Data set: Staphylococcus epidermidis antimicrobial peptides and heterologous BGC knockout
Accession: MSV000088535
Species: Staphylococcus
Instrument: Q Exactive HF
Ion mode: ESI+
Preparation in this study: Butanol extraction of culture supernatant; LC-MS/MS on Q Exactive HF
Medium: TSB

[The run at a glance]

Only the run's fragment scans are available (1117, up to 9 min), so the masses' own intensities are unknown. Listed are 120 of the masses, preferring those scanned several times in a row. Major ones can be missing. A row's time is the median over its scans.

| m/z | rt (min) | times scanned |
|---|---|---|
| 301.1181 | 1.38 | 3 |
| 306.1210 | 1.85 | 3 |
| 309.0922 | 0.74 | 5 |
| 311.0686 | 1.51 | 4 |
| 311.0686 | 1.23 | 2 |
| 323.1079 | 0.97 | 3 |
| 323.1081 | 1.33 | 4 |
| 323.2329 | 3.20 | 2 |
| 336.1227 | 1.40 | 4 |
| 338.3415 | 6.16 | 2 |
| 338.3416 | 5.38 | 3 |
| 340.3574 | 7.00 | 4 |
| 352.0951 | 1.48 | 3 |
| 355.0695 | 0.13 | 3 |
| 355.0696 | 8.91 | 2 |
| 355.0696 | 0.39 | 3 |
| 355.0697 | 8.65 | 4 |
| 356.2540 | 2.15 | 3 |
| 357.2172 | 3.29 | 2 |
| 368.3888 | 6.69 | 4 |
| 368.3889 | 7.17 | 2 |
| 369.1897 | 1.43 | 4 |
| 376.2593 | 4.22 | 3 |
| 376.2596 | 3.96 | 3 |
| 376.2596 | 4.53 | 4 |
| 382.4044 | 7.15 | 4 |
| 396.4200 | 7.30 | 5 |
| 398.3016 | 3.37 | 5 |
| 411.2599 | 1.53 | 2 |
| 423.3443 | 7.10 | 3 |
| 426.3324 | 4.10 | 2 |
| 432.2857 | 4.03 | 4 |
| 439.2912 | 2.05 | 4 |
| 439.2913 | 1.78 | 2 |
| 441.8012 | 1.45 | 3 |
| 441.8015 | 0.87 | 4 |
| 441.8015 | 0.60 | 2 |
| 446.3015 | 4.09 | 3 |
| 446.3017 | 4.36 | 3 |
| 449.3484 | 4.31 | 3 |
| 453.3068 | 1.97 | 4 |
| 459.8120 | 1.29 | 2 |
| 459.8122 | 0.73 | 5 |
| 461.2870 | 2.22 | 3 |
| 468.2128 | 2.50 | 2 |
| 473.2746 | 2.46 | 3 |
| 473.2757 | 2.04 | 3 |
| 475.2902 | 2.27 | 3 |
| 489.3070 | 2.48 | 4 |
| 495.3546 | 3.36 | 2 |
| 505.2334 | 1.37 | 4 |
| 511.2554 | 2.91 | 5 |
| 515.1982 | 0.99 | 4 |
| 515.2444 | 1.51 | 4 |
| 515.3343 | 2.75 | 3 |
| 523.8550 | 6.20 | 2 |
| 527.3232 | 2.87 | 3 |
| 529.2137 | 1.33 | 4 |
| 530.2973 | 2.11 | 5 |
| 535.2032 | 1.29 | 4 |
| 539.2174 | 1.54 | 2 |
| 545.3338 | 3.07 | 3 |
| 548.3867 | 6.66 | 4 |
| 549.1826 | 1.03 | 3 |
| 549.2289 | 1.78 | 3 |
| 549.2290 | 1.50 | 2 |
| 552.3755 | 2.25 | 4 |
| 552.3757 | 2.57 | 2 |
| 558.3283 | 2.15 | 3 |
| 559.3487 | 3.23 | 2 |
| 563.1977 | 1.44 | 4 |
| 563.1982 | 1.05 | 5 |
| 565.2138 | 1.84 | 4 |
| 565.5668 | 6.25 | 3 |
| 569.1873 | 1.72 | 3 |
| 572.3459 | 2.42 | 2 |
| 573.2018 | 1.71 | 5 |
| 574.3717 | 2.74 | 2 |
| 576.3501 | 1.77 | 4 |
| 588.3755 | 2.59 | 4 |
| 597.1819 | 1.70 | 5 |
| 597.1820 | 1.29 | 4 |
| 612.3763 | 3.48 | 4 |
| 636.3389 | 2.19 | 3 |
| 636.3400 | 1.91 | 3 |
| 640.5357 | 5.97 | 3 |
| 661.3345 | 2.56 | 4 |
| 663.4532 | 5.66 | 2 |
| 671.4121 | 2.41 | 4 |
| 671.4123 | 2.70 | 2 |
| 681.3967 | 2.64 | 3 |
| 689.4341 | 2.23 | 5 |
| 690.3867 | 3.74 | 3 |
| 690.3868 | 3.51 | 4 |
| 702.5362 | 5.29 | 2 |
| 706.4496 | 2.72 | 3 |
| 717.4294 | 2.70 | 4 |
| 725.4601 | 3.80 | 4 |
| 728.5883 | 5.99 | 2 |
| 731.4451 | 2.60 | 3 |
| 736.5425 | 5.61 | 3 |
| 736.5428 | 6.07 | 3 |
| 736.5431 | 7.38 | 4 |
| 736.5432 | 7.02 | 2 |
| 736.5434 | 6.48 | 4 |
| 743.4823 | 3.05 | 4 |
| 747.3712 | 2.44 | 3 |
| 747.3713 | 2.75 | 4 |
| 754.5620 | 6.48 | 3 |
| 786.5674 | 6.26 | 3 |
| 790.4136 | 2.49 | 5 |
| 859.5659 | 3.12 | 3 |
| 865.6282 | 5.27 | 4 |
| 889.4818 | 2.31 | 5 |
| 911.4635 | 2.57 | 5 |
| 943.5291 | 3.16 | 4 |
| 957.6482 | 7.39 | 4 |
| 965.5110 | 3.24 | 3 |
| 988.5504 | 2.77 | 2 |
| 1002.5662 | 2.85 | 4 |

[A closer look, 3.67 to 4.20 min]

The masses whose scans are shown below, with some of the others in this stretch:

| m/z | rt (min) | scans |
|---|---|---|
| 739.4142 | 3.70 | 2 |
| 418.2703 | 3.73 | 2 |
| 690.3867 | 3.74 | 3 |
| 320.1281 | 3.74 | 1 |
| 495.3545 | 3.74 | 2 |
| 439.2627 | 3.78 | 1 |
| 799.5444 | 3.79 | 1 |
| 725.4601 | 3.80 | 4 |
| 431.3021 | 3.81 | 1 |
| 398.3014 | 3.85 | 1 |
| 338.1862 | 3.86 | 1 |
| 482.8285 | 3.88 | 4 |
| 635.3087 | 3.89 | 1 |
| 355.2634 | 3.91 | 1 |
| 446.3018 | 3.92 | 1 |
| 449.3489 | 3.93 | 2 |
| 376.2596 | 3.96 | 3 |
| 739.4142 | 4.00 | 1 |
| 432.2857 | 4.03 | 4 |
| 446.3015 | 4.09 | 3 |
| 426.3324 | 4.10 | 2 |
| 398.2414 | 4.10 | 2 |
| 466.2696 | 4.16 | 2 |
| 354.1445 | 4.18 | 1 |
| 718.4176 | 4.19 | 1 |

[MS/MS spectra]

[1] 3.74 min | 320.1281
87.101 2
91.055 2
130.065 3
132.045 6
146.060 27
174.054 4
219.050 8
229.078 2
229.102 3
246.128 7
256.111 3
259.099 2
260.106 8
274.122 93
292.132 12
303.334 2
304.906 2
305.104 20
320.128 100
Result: Likely formula C20H17NO3 ([M+H]+, ion C20H18NO3+).
Peaks:
  320.128 C20H18NO3+ precursor
  274.122 C19H16NO+ loss of CH2O2
  246.128 C18H16N+ loss of C2H2O3
  146.060 C9H8NO+ loss of C11H10O2
  132.045 C8H6NO+ loss of C12H12O2

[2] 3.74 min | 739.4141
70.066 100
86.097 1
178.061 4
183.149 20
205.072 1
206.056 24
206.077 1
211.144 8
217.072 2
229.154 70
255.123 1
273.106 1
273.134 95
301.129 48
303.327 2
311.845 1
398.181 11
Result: Likely formula C37H54N8O8 ([M+H]+, ion C37H55N8O8+).
Peaks:
  229.154 C11H21N2O3+
  211.144 C11H19N2O2+
  206.056 C9H8N3O3+
  183.149 C10H19N2O+
  70.066 C4H8N+

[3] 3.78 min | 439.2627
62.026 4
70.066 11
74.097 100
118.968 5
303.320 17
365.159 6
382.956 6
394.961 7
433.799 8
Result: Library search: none. Candidate ion formulas, none certain: C23H39N2O4S+, score 0.29. Small ions: 74.097 C4H12N+, 70.066 C4H8N+.

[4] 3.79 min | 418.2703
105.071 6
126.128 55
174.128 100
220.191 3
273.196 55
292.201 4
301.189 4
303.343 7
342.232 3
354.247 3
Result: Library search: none. Candidate ion formulas, none certain: C23H36N3O4+, score 0.61. If right, neutral C23H35N3O4, [M+H]+. Assuming C23H36N3O4+: assigned ions: 273.196 C17H25N2O+, 174.128 C12H16N+, 126.128 C8H16N+, 105.071 C8H9+.

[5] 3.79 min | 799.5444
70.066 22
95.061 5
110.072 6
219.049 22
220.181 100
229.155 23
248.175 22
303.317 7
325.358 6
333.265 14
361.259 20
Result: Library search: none. Formula: undetermined. Small ions: 110.072 C5H8N3+, 70.066 C4H8N+. Often a marker: 70.066 (proline immonium); isomers are possible.

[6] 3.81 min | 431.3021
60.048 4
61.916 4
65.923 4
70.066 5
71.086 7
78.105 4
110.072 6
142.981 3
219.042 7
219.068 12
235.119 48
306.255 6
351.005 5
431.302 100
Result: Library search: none. Formula: undetermined. Small ions: 110.072 C5H8N3+, 71.086 C5H11+, 70.066 C4H8N+.

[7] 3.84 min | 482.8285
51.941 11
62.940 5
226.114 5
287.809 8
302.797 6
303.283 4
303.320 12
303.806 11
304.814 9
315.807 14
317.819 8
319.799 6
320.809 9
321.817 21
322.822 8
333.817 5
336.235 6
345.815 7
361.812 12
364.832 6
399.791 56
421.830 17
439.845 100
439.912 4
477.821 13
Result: Likely inorganic or metal-containing ion.

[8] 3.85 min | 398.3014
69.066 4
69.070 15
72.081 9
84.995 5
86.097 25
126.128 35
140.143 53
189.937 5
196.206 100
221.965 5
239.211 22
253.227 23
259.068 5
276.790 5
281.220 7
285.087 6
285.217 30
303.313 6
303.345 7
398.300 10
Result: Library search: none. Candidate ion formulas, none certain: C21H40N3O4+, score 0.36. Small ions: 140.143 C9H18N+, 126.128 C8H16N+, 86.097 C5H12N+, 69.070 C5H9+. Often a marker: 86.097 (leucine or isoleucine immonium); isomers are possible.

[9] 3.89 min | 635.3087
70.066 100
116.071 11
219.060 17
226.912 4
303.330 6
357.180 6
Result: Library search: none. Formula: undetermined. Small ions: 116.071 C5H10NO2+, 70.066 C4H8N+. Often a marker: 70.066 (proline immonium); isomers are possible.

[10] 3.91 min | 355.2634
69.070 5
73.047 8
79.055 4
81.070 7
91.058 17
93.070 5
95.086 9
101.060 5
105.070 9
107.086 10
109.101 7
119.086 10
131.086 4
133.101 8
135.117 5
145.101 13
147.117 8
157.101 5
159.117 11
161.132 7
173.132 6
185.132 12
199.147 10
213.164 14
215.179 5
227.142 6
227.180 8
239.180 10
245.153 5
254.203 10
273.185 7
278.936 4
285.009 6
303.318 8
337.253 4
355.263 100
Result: Ion formula C24H35O2+; adduct and structure open. Likely class: Steroids and steroid derivatives.
Peaks:
  355.263 C24H35O2+ precursor
  337.253 C24H33O+ loss of H2O
  273.185 C18H25O2+ loss of C6H10
  254.203 C19H26+•
  245.153 C16H21O2+ loss of C8H14
  239.180 C18H23+ loss of C6H12O2
  227.180 C17H23+ loss of C7H12O2
  213.164 C16H21+ loss of C8H14O2
  185.132 C14H17+ loss of C10H18O2
  173.132 C13H17+ loss of C11H18O2
  161.132 C12H17+ loss of C12H18O2
  159.117 C12H15+ loss of C12H20O2
  157.101 C12H13+ loss of C12H22O2
  147.117 C11H15+
  145.101 C11H13+
  135.117 C10H15+
  133.101 C10H13+
  131.086 C10H11+
  119.086 C9H11+
  109.101 C8H13+
  107.086 C8H11+
  105.070 C8H9+
  101.060 C5H9O2+
  95.086 C7H11+
  93.070 C7H9+
  81.070 C6H9+
  79.055 C6H7+
  69.070 C5H9+
Ranked candidates for C24H38O4 [M+H-2H2O]+:
  Apocholic acid, CC(CCC(=O)O)C1CCC2=C3CCC4CC(O)CCC4(C)C3CC(O)C21C (0.45)
  CC(CCC(=O)O)C1CCC2C3C(O)CC4CCC=CC4(C)C3CC(O)C12C (0.20)
  none of these (0.35)

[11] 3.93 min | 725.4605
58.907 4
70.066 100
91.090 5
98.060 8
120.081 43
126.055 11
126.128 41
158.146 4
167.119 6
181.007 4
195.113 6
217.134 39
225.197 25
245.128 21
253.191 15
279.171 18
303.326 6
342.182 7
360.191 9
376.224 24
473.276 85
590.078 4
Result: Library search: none. Formula: undetermined. Small ions: 126.128 C8H16N+, 126.055 C6H8NO2+, 120.081 C8H10N+, 98.060 C5H8NO+, 70.066 C4H8N+. Often a marker: 120.081 (phenylalanine immonium), 70.066 (proline immonium); isomers are possible.

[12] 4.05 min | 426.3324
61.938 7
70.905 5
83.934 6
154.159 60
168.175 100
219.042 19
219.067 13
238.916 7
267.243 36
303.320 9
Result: Ion formula C23H44N3O4+; adduct and structure open.
Peaks:
  267.243 C16H31N2O+ loss of C7H13NO3
  168.175 C11H22N+
  154.159 C10H20N+

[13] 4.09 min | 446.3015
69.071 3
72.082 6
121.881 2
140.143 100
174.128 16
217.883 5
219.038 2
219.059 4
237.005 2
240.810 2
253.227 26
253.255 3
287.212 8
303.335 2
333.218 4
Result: Ion formula C25H40N3O4+; adduct and structure open.
Peaks:
  287.212 C18H27N2O+ loss of C7H13NO3
  253.227 C15H29N2O+ loss of C10H11NO3
  174.128 C12H16N+
  140.143 C9H18N+
  72.082 C4H10N+

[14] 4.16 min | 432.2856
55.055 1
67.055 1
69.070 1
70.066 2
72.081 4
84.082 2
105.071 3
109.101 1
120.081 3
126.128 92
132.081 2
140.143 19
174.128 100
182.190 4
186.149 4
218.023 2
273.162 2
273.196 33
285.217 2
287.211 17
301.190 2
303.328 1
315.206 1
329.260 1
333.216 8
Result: Tentative composition C24H38N3O4+.
Peaks:
  273.196 C17H25N2O+ loss of C7H13NO3
  174.128 C12H16N+
  140.143 C9H18N+
  126.128 C8H16N+

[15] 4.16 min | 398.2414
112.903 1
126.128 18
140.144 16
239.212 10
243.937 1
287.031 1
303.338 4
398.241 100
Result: [M+Na]+ of C21H33N3O3, probably CC(C)(C)C(=O)Nc1cc(NC(=O)C(C)(C)C)cc(NC(=O)C(C)(C)C)c1. Likely class: Benzene and substituted derivatives. Another ion of the same compound would help confirm this.
Peaks:
  398.241 C21H33N3NaO3+ precursor
  239.212 C14H27N2O+ loss of C7H6NNaO2
  140.144 C9H18N+
  126.128 C8H16N+

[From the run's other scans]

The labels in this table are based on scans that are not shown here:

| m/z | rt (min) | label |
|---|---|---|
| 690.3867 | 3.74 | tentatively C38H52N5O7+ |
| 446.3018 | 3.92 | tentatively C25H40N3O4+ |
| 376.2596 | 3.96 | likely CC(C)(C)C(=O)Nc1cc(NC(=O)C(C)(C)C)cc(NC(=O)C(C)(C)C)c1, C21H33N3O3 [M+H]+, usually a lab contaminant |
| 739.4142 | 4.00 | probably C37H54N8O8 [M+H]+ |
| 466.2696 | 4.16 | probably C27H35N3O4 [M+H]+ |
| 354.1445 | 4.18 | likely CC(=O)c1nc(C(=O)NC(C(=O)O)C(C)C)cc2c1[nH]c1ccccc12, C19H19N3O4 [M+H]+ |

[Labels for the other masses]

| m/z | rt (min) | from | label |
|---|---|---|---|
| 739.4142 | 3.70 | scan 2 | probably C37H54N8O8 [M+H]+ |
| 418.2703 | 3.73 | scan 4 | unknown |
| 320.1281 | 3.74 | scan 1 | probably C20H17NO3 [M+H]+ |
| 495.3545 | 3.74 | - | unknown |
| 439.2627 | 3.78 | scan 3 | unknown |
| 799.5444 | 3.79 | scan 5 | unknown |
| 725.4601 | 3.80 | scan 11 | unknown |
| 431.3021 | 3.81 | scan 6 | unknown |
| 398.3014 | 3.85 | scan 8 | unknown |
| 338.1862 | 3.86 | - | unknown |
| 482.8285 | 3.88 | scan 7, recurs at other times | probably an inorganic or metal-containing ion (perhaps background, or a peak's tail) |
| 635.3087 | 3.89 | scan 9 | unknown |
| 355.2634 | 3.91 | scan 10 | C24H35O2+ |
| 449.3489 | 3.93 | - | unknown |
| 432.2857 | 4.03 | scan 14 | tentatively C24H38N3O4+ |
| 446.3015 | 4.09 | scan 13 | C25H40N3O4+ |
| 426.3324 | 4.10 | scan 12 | C23H44N3O4+ |
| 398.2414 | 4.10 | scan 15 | likely CC(C)(C)C(=O)Nc1cc(NC(=O)C(C)(C)C)cc(NC(=O)C(C)(C)C)c1, C21H33N3O3 [M+Na]+, usually a lab contaminant |
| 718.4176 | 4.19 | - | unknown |